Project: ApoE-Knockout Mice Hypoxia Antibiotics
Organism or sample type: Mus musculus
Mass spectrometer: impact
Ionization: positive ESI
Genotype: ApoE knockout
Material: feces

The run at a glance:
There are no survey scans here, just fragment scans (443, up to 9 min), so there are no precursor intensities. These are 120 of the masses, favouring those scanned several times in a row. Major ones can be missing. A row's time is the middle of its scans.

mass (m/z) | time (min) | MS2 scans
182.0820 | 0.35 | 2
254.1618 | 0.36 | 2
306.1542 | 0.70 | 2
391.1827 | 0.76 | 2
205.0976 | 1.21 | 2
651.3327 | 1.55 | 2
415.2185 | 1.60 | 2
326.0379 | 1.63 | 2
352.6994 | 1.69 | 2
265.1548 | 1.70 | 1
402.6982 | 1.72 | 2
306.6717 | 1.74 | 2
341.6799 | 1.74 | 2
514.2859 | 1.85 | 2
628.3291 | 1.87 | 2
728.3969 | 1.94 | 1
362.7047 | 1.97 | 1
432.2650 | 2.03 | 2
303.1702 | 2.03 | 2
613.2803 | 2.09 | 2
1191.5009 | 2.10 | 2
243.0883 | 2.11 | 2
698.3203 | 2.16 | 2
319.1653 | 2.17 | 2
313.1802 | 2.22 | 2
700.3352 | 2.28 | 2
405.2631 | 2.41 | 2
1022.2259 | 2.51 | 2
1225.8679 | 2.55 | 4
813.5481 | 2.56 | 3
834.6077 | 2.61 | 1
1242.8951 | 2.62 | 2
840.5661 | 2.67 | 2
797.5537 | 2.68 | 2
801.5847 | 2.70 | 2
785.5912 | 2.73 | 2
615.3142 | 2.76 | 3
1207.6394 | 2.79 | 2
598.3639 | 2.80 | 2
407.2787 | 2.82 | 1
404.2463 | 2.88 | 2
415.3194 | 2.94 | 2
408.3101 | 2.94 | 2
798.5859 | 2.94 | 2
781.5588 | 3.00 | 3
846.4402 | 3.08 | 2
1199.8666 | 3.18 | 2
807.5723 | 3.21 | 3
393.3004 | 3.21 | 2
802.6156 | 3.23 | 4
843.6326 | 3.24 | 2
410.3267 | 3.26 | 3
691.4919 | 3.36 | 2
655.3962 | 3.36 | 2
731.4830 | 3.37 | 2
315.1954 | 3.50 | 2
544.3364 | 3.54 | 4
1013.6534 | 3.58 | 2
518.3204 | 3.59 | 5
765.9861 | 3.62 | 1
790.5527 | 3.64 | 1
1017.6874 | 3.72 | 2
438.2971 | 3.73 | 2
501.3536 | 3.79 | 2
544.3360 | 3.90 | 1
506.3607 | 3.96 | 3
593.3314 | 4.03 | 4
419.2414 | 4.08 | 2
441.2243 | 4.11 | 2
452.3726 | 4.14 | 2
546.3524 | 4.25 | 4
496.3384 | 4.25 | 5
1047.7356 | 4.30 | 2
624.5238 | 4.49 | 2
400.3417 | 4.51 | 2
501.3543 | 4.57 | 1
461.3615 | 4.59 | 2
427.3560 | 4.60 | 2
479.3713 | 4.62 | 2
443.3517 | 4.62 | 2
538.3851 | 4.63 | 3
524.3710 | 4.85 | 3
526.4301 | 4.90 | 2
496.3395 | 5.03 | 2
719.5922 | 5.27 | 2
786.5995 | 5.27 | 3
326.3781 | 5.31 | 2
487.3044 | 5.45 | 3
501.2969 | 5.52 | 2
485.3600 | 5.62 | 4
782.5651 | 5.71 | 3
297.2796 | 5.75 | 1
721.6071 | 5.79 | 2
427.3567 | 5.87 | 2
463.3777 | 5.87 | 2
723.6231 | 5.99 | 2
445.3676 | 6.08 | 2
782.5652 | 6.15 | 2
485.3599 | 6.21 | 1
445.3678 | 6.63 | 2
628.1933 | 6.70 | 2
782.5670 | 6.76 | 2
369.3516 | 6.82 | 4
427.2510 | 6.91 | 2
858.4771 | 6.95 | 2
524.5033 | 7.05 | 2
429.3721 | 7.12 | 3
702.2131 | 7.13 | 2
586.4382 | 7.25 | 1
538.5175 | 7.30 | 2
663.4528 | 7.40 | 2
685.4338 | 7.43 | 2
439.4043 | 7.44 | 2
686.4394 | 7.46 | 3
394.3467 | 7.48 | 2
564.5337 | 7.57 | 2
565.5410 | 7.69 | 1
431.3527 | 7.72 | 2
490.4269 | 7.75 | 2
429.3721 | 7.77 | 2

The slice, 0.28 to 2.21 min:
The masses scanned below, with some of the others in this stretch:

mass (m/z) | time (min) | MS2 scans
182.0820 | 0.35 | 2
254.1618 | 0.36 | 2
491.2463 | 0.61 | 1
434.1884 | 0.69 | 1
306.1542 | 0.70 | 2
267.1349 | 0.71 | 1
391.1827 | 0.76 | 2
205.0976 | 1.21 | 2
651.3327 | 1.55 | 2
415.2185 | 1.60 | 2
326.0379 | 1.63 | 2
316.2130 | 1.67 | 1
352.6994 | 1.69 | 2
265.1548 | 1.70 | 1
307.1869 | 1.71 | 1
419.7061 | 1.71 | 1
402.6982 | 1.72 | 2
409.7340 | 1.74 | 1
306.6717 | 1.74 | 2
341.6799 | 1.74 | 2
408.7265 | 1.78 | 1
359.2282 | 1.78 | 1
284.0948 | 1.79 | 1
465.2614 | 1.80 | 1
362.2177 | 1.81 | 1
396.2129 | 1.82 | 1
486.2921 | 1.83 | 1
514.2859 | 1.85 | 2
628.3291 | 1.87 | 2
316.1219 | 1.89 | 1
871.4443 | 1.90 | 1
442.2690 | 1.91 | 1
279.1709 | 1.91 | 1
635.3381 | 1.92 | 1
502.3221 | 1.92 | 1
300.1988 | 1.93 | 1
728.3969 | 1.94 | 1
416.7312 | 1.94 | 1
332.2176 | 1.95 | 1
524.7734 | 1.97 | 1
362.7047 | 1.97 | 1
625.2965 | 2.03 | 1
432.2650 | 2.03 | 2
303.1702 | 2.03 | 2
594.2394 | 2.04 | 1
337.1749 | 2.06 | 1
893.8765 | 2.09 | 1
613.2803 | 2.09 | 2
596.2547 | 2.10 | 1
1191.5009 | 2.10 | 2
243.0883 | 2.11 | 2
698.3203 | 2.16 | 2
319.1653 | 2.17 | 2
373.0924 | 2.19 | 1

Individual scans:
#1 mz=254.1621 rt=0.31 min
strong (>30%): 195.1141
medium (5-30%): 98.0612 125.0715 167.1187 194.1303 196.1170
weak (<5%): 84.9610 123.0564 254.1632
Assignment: Tentatively Verpacamide A, NC(N)=NCCCC1NC(=O)C2CCCN2C1=O or a related isomer (C11H19N5O2, [M+H]+). (p = 0.67). Class: Carboxylic acids and derivatives.
Assigned peaks:
  254.1632 = precursor
  195.1141 = C10H15N2O2+ loss of CH5N3
  194.1303 = C10H16N3O+ loss of CH4N2O
  167.1187 = C9H15N2O+ loss of C2H5N3O
  125.0715 = C6H9N2O+
  98.0612 = C5H8NO+

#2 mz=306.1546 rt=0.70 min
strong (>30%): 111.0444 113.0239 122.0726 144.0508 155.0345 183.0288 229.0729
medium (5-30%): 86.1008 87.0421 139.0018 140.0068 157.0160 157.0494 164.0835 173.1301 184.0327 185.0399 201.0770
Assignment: Tentative composition C13H24NO7+. (p = 0.71).
Assigned peaks:
  229.0729 = C10H13O6+
  201.0770 = C9H13O5+
  157.0494 = C7H9O4+
  155.0345 = C7H7O4+
  113.0239 = C5H5O3+
  111.0444 = C6H7O2+

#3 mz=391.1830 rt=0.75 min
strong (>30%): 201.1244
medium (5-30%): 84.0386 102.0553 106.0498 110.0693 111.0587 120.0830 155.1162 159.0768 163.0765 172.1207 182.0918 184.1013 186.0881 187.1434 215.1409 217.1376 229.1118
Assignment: Fragments with one fitting formula: 106.0498 C3H8NO3+, 102.0553 C4H8NO2+.

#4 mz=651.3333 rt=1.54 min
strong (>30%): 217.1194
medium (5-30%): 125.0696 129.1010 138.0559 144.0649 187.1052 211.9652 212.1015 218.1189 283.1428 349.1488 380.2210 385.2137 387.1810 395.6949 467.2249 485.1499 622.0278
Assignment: Fragments with one fitting formula: 138.0559 C7H8NO2+.

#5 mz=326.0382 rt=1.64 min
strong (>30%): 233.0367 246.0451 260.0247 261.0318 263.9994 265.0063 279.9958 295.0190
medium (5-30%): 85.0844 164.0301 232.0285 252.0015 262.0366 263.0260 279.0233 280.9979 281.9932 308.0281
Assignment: [M+H]+ of C11H11N5O3S2, probably Urothion, CSc1c(C(O)CO)sc2nc3nc(N)[nH]c(=O)c3nc12. (p = 0.76).
Assigned peaks:
  308.0281 = C11H10N5O2S2+ loss of H2O
  279.9958 = C9H6N5O2S2+ loss of C2H6O
  263.9994 = C9H6N5OS2+ from *c1sc2nc3nc(N)[nH]c(=O)c3nc2c1SC
  260.0247 = C10H6N5O2S+
  252.0015 = C8H6N5OS2+ loss of C3H6O2
  246.0451 = C10H8N5OS+ loss of CH4O2S
  232.0285 = C9H6N5OS+ loss of C2H6O2S
Chance of each structure for C11H11N5O3S2 [M+H]+:
  Urothion, CSc1c(C(O)CO)sc2nc3nc(N)[nH]c(=O)c3nc12 0.76
  not listed 0.24

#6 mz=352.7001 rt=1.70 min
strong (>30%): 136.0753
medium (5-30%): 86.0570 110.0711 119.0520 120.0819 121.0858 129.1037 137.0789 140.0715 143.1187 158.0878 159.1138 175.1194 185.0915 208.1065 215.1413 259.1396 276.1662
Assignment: Fragments with one fitting formula: 129.1037 C6H13N2O+, 121.0858 C5H13O3+, 120.0819 C8H10N+. Often a marker: 120.0819 (phenylalanine immonium); isomers are possible.

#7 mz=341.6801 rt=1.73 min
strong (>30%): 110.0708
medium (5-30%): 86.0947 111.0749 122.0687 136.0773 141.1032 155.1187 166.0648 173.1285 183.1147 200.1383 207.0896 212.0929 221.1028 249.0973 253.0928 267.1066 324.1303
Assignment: Fragments with one fitting formula: 136.0773 C8H10NO+. Often a marker: 136.0773 (tyrosine immonium); isomers are possible.

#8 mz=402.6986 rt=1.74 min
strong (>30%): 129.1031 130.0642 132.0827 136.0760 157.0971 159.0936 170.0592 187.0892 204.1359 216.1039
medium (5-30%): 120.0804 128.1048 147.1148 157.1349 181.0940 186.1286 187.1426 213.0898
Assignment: Fragments with one fitting formula: 157.1349 C8H17N2O+.

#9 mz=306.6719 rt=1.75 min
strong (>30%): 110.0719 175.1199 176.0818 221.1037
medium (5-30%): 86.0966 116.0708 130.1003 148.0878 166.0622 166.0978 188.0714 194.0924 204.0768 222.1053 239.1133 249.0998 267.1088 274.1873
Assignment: Fragments with one fitting formula: 86.0966 C5H12N+.

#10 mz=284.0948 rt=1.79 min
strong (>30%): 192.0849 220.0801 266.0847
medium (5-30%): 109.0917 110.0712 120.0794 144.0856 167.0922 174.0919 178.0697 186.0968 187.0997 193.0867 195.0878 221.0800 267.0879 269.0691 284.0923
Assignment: Ion C13H18NO4S+, likely [M+H]+ of C13H17NO4S; structure open. This scan alone may not settle the call. (p = 0.85).
Assigned peaks:
  266.0847 = C13H16NO3S+ loss of H2O
  221.0800 = C12H13O4+ loss of CH5NS
  220.0801 = C12H14NOS+ loss of CH2O2 + H2O
  192.0849 = C11H14NS+ loss of C2H4O4
  178.0697 = C10H12NS+
  174.0919 = C11H12NO+
  144.0856 = C7H14NS+

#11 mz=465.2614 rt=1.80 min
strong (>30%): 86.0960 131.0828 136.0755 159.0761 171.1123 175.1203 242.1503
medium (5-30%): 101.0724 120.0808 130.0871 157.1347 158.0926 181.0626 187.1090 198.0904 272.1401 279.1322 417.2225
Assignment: Fragments with one fitting formula: 157.1347 C8H17N2O+, 120.0808 C8H10N+, 101.0724 C4H9N2O+, 86.0960 C5H12N+. Often a marker: 120.0808 (phenylalanine immonium), 86.0960 (leucine or isoleucine immonium); isomers are possible.

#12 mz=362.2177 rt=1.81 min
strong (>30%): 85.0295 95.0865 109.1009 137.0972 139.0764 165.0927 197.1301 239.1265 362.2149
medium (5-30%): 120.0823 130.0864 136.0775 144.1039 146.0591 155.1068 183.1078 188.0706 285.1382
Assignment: Likely the lipid CAR 10:1;O3 (C17H31NO7, [M+H]+). (p = 0.76).
Assigned peaks:
  362.2149 = precursor
  188.0706 = C11H10NO2+
  165.0927 = C10H13O2+
  155.1068 = C9H15O2+
  146.0591 = C9H8NO+
  139.0764 = C8H11O2+
  137.0972 = C9H13O+
  130.0864 = C6H12NO2+
  120.0823 = C8H10N+
  109.1009 = C8H13+
  95.0865 = C7H11+
  85.0295 = C4H5O2+

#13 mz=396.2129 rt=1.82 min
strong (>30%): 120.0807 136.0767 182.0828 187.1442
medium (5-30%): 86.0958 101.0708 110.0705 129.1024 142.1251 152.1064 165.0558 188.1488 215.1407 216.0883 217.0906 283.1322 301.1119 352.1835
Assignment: Tentative composition C19H30N3O6+. (p = 0.54).
Assigned peaks:
  283.1322 = C18H19O3+
  216.0883 = C9H14NO5+
  215.1407 = C10H19N2O3+
  187.1442 = C9H19N2O2+
  182.0828 = C9H12NO3+
  165.0558 = C9H9O3+
  152.1064 = C9H14NO+
  136.0767 = C8H10NO+
  129.1024 = C6H13N2O+
  120.0807 = C8H10N+
  110.0705 = C5H8N3+
  101.0708 = C4H9N2O+
  86.0958 = C5H12N+
Chance of each structure for C19H29N3O6 [M+H]+:
  Thr-Ile-Tyr, CCC(C)C(NC(=O)C(N)C(C)O)C(=O)NC(Cc1ccc(O)cc1)C(=O)O 0.07
  Thr-Leu-Tyr, CC(C)CC(NC(=O)C(N)C(C)O)C(=O)NC(Cc1ccc(O)cc1)C(=O)O 0.05
  not listed 0.88

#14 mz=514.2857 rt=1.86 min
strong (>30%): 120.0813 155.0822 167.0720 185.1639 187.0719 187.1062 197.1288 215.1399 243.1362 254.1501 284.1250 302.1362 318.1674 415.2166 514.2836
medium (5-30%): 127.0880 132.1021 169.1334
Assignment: Ion C23H40N5O8+, likely [M+H]+ of C23H39N5O8; structure open. This scan alone may not settle the call. (p = 0.90).
Assigned peaks:
  514.2836 = precursor
  415.2166 = C18H31N4O7+ loss of C5H9NO
  318.1674 = C13H24N3O6+
  302.1362 = C12H20N3O6+
  284.1250 = C12H18N3O5+
  254.1501 = C12H20N3O3+
  243.1362 = C11H19N2O4+
  215.1399 = C10H19N2O3+
  197.1288 = C10H17N2O2+
  187.0719 = C7H11N2O4+
  169.1334 = C9H17N2O+
  167.0720 = C9H11O3+
  155.0822 = C7H11N2O2+
  132.1021 = C6H14NO2+
  127.0880 = C6H11N2O+
  120.0813 = C8H10N+

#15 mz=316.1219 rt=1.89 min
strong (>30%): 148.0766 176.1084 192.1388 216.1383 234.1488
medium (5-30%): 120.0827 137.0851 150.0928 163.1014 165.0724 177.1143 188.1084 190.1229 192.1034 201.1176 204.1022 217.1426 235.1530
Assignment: Candidate ion formulas, none certain: C14H22NO5S+, score 0.11. Fragments with one fitting formula: 150.0928 C9H12NO+.

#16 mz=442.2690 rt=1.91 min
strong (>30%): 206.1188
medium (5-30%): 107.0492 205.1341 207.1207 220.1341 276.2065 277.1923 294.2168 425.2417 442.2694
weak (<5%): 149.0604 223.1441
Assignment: Ion C25H36N3O4+, likely [M+H]+ of C25H35N3O4; structure open. (p = 0.87). Class: Phenols.
Assigned peaks:
  442.2694 = precursor
  425.2417 = C25H33N2O4+ loss of NH3
  294.2168 = C16H28N3O2+
  277.1923 = C16H25N2O2+
  276.2065 = C16H26N3O+
  223.1441 = C12H19N2O2+
  220.1341 = C13H18NO2+
  206.1188 = C12H16NO2+
  205.1341 = C12H17N2O+
  149.0604 = C9H9O2+
  107.0492 = C7H7O+
Chance of each structure for C25H35N3O4 [M+H]+:
  NCCCCN(CCCNC(=O)CCc1ccc(O)cc1)C(=O)CCc1ccc(O)cc1 (in silico) 0.11
  O=C(CCc1ccc(O)cc1)NCCCCNCCCNC(=O)CCc1ccc(O)cc1 (in silico) 0.05
  not listed 0.84

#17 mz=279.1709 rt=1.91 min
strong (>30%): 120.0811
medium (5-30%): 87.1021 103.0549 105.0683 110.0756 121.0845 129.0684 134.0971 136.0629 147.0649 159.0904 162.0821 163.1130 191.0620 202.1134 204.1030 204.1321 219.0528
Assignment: Tentatively Phenylalanylisoleucine, CCC(C)C(NC(=O)C(N)Cc1ccccc1)C(=O)O or a related isomer (C15H22N2O3, [M+H]+). (p = 0.59). Class: Carboxylic acids and derivatives.
Assigned peaks:
  204.1030 = C12H14NO2+ loss of C3H9NO
  163.1130 = C11H15O+
  134.0971 = C9H12N+
  120.0811 = C8H10N+
  103.0549 = C8H7+

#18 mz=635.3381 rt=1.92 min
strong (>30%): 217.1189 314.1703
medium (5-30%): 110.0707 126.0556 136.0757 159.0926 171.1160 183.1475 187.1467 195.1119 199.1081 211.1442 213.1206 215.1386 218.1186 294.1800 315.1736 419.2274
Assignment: Ion C30H47N6O9+, likely [M+H]+ of C30H46N6O9; structure open. This scan alone may not settle the call. (p = 0.87).
Assigned peaks:
  218.1186 = C13H16NO2+
  215.1386 = C10H19N2O3+
  213.1206 = C5H17N4O5+
  211.1442 = C11H19N2O2+
  199.1081 = C9H15N2O3+
  171.1160 = C13H15+
  159.0926 = C10H11N2+
  136.0757 = C8H10NO+
  126.0556 = C6H8NO2+
  110.0707 = C5H8N3+
Chance of each structure for C30H46N6O9 [M+H]+:
  CC(C)CC(NC(=O)C1CCCN1C(=O)C1CCC(=O)N1)C(=O)N1CCCC1C(=O)N1CCCC1C(=O)NC(C(=O)O)C(C)O (in silico) 0.11
  not listed 0.89

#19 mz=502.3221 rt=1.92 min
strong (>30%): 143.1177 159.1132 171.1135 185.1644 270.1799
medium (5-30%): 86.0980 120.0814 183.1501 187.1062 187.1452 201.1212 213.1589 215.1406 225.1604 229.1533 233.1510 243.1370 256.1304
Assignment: Ion C23H44N5O7+, likely [M+H]+ of C23H43N5O7; structure open. (p = 0.72).
Assigned peaks:
  256.1304 = C11H18N3O4+
  233.1510 = C10H21N2O4+
  225.1604 = C12H21N2O2+
  215.1406 = C10H19N2O3+
  187.1452 = C9H19N2O2+
  185.1644 = C10H21N2O+
  183.1501 = C10H19N2O+
  171.1135 = C8H15N2O2+
  159.1132 = C7H15N2O2+
  143.1177 = C7H15N2O+
  120.0814 = C8H10N+

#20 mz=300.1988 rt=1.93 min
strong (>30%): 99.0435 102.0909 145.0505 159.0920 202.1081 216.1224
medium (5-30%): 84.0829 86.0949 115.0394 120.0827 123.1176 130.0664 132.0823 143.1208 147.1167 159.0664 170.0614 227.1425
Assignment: Fragments with one fitting formula: 132.0823 C9H10N+, 130.0664 C9H8N+, 123.1176 C9H15+. Often a marker: 130.0664 (indole methylene); isomers are possible.

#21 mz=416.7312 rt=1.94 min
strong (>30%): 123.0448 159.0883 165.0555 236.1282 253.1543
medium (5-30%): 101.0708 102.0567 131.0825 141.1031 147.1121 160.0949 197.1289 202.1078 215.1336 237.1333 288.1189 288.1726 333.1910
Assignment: Fragments with one fitting formula: 147.1121 C6H15N2O2+, 101.0708 C4H9N2O+.

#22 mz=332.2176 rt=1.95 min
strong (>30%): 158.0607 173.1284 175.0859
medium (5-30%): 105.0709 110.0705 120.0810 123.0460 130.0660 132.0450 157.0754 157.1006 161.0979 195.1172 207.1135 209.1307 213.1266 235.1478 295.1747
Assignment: Tentative composition C15H30N3O5+. This scan alone may not settle the call. (p = 0.78).
Assigned peaks:
  175.0859 = C10H11N2O+
  173.1284 = C8H17N2O2+
  158.0607 = C10H8NO+
  157.1006 = C12H13+
  157.0754 = C10H9N2+
  132.0450 = C8H6NO+
  130.0660 = C9H8N+
  120.0810 = C8H10N+
  110.0705 = C5H8N3+
  105.0709 = C8H9+
Chance of each structure for C15H29N3O5 [M+H]+:
  Ser-Leu-Leu, CC(C)CC(NC(=O)C(CC(C)C)NC(=O)C(N)CO)C(=O)O 0.08
  Thr-Val-Leu, CC(C)CC(NC(=O)C(NC(=O)C(N)C(C)O)C(C)C)C(=O)O 0.07
  Ser-Ile-Ile, CCC(C)C(NC(=O)C(NC(=O)C(N)CO)C(C)CC)C(=O)O 0.07
  Ser-Ile-Leu, CCC(C)C(NC(=O)C(N)CO)C(=O)NC(CC(C)C)C(=O)O 0.04
  Ser-Leu-Ile, CCC(C)C(NC(=O)C(CC(C)C)NC(=O)C(N)CO)C(=O)O 0.03
  not listed 0.71

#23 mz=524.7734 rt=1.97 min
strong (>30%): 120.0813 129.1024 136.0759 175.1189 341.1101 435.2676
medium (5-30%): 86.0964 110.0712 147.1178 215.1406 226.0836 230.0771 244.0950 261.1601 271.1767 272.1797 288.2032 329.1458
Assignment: Fragments with one fitting formula: 147.1178 C11H15+, 120.0813 C8H10N+, 86.0964 C5H12N+. Often a marker: 120.0813 (phenylalanine immonium), 86.0964 (leucine or isoleucine immonium); isomers are possible.

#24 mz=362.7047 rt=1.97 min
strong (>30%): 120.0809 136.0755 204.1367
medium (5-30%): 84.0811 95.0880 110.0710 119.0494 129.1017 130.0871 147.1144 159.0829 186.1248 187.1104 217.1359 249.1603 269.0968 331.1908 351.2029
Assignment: Fragments with one fitting formula: 120.0809 C8H10N+, 84.0811 C5H10N+. Often a marker: 120.0809 (phenylalanine immonium); isomers are possible.

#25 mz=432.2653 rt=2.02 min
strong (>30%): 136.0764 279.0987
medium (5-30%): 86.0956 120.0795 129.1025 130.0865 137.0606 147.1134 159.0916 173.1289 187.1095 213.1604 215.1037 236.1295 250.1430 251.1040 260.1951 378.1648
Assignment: Fragments with one fitting formula: 159.0916 C10H11N2+, 86.0956 C5H12N+. Often a marker: 159.0916 (tryptophan immonium), 86.0956 (leucine or isoleucine immonium); isomers are possible.

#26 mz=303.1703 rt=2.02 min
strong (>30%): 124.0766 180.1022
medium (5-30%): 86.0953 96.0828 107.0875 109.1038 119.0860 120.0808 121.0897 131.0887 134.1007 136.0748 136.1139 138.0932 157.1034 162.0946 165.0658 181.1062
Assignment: Tentative composition C17H23N2O3+. (p = 0.70).
Assigned peaks:
  180.1022 = C10H14NO2+
  165.0658 = C8H9N2O2+
  136.0748 = C8H10NO+
  124.0766 = C7H10NO+
  120.0808 = C8H10N+
  119.0860 = C9H11+
  86.0953 = C5H12N+

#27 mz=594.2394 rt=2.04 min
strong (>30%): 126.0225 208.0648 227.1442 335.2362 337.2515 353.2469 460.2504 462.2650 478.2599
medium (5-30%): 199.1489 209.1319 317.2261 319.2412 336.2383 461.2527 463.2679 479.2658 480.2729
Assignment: Tentative composition C26H44NO10S2+. (p = 0.64). Class: Steroids and steroid derivatives.
Assigned peaks:
  353.2469 = C24H33O2+
  337.2515 = C24H33O+
  335.2362 = C24H31O+
  319.2412 = C24H31+
  317.2261 = C24H29+
  227.1442 = C16H19O+
  209.1319 = C16H17+
  208.0648 = C7H14NO4S+
  199.1489 = C15H19+
  126.0225 = C2H8NO3S+

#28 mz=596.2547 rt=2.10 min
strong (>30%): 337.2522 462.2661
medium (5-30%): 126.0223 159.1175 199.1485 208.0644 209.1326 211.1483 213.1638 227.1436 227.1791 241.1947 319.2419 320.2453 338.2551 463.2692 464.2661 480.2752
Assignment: Tentatively 3-Sulfocholyltaurine, CC(CCC(=O)NCCS(=O)(=O)O)C1CCC2C3C(O)CC4CC(OS(=O)(=O)O)CCC4(C)C3CC(O)C12C or a related isomer (C26H45NO10S2, [M+H]+). (p = 0.53). Class: Steroids and steroid derivatives.
Assigned peaks:
  337.2522 = C24H33O+
  319.2419 = C24H31+
  241.1947 = C18H25+
  227.1791 = C17H23+
  227.1436 = C16H19O+
  213.1638 = C16H21+
  211.1483 = C16H19+
  209.1326 = C16H17+
  208.0644 = C7H14NO4S+
  199.1485 = C15H19+
  159.1175 = C12H15+
  126.0223 = C2H8NO3S+
Chance of each structure for C26H45NO10S2 [M+H]+:
  3-Sulfocholyltaurine, CC(CCC(=O)NCCS(=O)(=O)O)C1CCC2C3C(O)CC4CC(OS(=O)(=O)O)CCC4(C)C3CC(O)C12C 0.40
  CC(CCC(=O)NCCS(=O)(=O)O)C1CCC2C3C(OS(=O)(=O)O)CC4CC(O)CCC4(C)C3CC(O)C12C 0.13
  CC(CCC(=O)NCCS(=O)(=O)O)C1CCC2C3C(OS(=O)(=O)O)C(O)C4CC(O)CCC4(C)C3CCC12C 0.06
  not listed 0.41

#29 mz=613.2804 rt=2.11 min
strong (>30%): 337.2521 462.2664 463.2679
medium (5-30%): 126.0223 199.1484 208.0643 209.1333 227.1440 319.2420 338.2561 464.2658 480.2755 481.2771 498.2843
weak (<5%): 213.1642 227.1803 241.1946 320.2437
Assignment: Comes out with scan 28, and together they fit one molecule, C26H45NO10S2, as [M+H]+ there and [M+NH4]+ here. Tentatively 3-Sulfocholyltaurine, CC(CCC(=O)NCCS(=O)(=O)O)C1CCC2C3C(O)CC4CC(OS(=O)(=O)O)CCC4(C)C3CC(O)C12C or a related isomer (C26H45NO10S2, [M+NH4]+). (p = 0.52). Class: Steroids and steroid derivatives.
Assigned peaks:
  227.1440 = C16H19O+
  213.1642 = C16H21+
  208.0643 = C7H14NO4S+
  199.1484 = C15H19+
  126.0223 = C2H8NO3S+
Chance of each structure for C26H45NO10S2 [M+NH4]+:
  3-Sulfocholyltaurine, CC(CCC(=O)NCCS(=O)(=O)O)C1CCC2C3C(O)CC4CC(OS(=O)(=O)O)CCC4(C)C3CC(O)C12C 0.28
  CC(CCC(=O)NCCS(=O)(=O)O)C1CCC2C3C(OS(=O)(=O)O)CC4CC(O)CCC4(C)C3CC(O)C12C 0.14
  CC(CCC(=O)NCCS(=O)(=O)O)C1CCC2C3C(O)CC4CC(O)CCC4(C)C3CC(OS(=O)(=O)O)C12C (in silico) 0.03
  not listed 0.55

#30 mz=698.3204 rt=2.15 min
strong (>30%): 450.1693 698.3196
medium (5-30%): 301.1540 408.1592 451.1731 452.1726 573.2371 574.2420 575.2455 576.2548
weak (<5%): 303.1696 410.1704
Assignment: Ion C35H48N5O8S+, likely [M+H]+ of C35H47N5O8S; structure open. (p = 0.74).
Assigned peaks:
  698.3196 = precursor
  576.2548 = C32H38N3O5S+
  573.2371 = C28H37N4O7S+
Chance of each structure for C35H47N5O8S [M+H]+:
  C=CC1=C(C)C(Cc2[nH]c(Cc3[nH]c(CC4NC(=O)C(CC)=C4C)c(C)c3CCC(=O)O)c(CCC(=O)NCCS(=O)(=O)O)c2C)NC1=O (in silico) 0.15
  not listed 0.85

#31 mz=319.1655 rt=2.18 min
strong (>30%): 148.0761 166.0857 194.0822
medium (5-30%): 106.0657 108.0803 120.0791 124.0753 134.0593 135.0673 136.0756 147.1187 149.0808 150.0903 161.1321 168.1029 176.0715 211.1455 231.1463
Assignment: Tentative composition C17H23N2O4+. (p = 0.88).
Assigned peaks:
  211.1455 = C11H19N2O2+
  194.0822 = C10H12NO3+
  176.0715 = C10H10NO2+
  168.1029 = C9H14NO2+
  166.0857 = C9H12NO2+
  161.1321 = C12H17+
  150.0903 = C9H12NO+
  148.0761 = C9H10NO+
  136.0756 = C8H10NO+
  134.0593 = C8H8NO+
  124.0753 = C7H10NO+
  108.0803 = C7H10N+
  106.0657 = C7H8N+

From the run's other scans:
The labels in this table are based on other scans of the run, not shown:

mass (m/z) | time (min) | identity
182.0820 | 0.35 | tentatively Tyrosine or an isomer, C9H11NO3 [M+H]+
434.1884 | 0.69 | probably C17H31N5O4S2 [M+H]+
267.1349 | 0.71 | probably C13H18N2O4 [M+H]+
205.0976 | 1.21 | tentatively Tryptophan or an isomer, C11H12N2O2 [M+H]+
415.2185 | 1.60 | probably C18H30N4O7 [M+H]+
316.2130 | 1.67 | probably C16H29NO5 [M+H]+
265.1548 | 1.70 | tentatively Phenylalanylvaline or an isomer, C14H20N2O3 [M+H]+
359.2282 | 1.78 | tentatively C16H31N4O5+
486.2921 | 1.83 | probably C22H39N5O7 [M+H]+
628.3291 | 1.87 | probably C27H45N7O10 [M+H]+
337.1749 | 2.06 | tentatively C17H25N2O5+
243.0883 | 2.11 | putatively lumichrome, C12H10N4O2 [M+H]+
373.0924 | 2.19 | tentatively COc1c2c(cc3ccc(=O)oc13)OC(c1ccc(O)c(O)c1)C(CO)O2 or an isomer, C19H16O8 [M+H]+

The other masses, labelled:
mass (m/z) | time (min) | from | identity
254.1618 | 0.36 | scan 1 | tentatively Verpacamide A or an isomer, C11H19N5O2 [M+H]+
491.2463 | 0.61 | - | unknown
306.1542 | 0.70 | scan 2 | tentatively C13H24NO7+
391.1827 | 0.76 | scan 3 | unknown
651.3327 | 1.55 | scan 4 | unknown
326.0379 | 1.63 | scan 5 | likely Urothion, C11H11N5O3S2 [M+H]+
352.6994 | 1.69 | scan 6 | unknown
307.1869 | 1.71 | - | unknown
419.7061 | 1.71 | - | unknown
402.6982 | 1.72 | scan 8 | unknown
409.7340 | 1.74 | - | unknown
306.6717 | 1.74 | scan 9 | unknown
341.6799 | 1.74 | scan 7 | unknown
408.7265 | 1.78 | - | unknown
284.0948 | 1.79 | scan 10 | probably C13H17NO4S [M+H]+
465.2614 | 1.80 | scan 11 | unknown
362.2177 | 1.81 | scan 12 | likely CAR 10:1;O3, C17H31NO7 [M+H]+
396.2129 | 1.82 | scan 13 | tentatively C19H30N3O6+
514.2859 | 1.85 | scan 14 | probably C23H39N5O8 [M+H]+
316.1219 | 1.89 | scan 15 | unknown
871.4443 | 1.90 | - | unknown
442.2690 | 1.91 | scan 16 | probably C25H35N3O4 [M+H]+
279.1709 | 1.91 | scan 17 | tentatively Phenylalanylisoleucine or an isomer, C15H22N2O3 [M+H]+
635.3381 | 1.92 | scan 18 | probably C30H46N6O9 [M+H]+
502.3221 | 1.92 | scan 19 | probably C23H43N5O7 [M+H]+
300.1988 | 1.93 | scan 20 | unknown
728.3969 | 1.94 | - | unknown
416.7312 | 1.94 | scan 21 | unknown
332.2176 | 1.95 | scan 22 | tentatively C15H30N3O5+
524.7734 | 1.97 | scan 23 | unknown
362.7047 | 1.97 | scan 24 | unknown
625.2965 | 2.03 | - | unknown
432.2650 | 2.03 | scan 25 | unknown
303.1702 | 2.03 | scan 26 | tentatively C17H23N2O3+
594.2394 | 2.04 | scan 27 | tentatively C26H44NO10S2+
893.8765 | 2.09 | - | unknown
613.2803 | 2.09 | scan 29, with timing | probably [M+NH4]+ of the molecule that gives 596.2547 (tentatively 3-Sulfocholyltaurine or an isomer)
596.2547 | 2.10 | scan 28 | tentatively 3-Sulfocholyltaurine or an isomer, C26H45NO10S2 [M+H]+
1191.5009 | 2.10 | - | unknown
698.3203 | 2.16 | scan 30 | probably C35H47N5O8S [M+H]+
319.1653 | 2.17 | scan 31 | tentatively C17H23N2O4+

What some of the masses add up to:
- At 2.10 min, 2 masses probably come from one molecule, tentatively 3-Sulfocholyltaurine or an isomer (C26H45NO10S2): 596.2547 [M+H]+ and 613.2803 [M+NH4]+.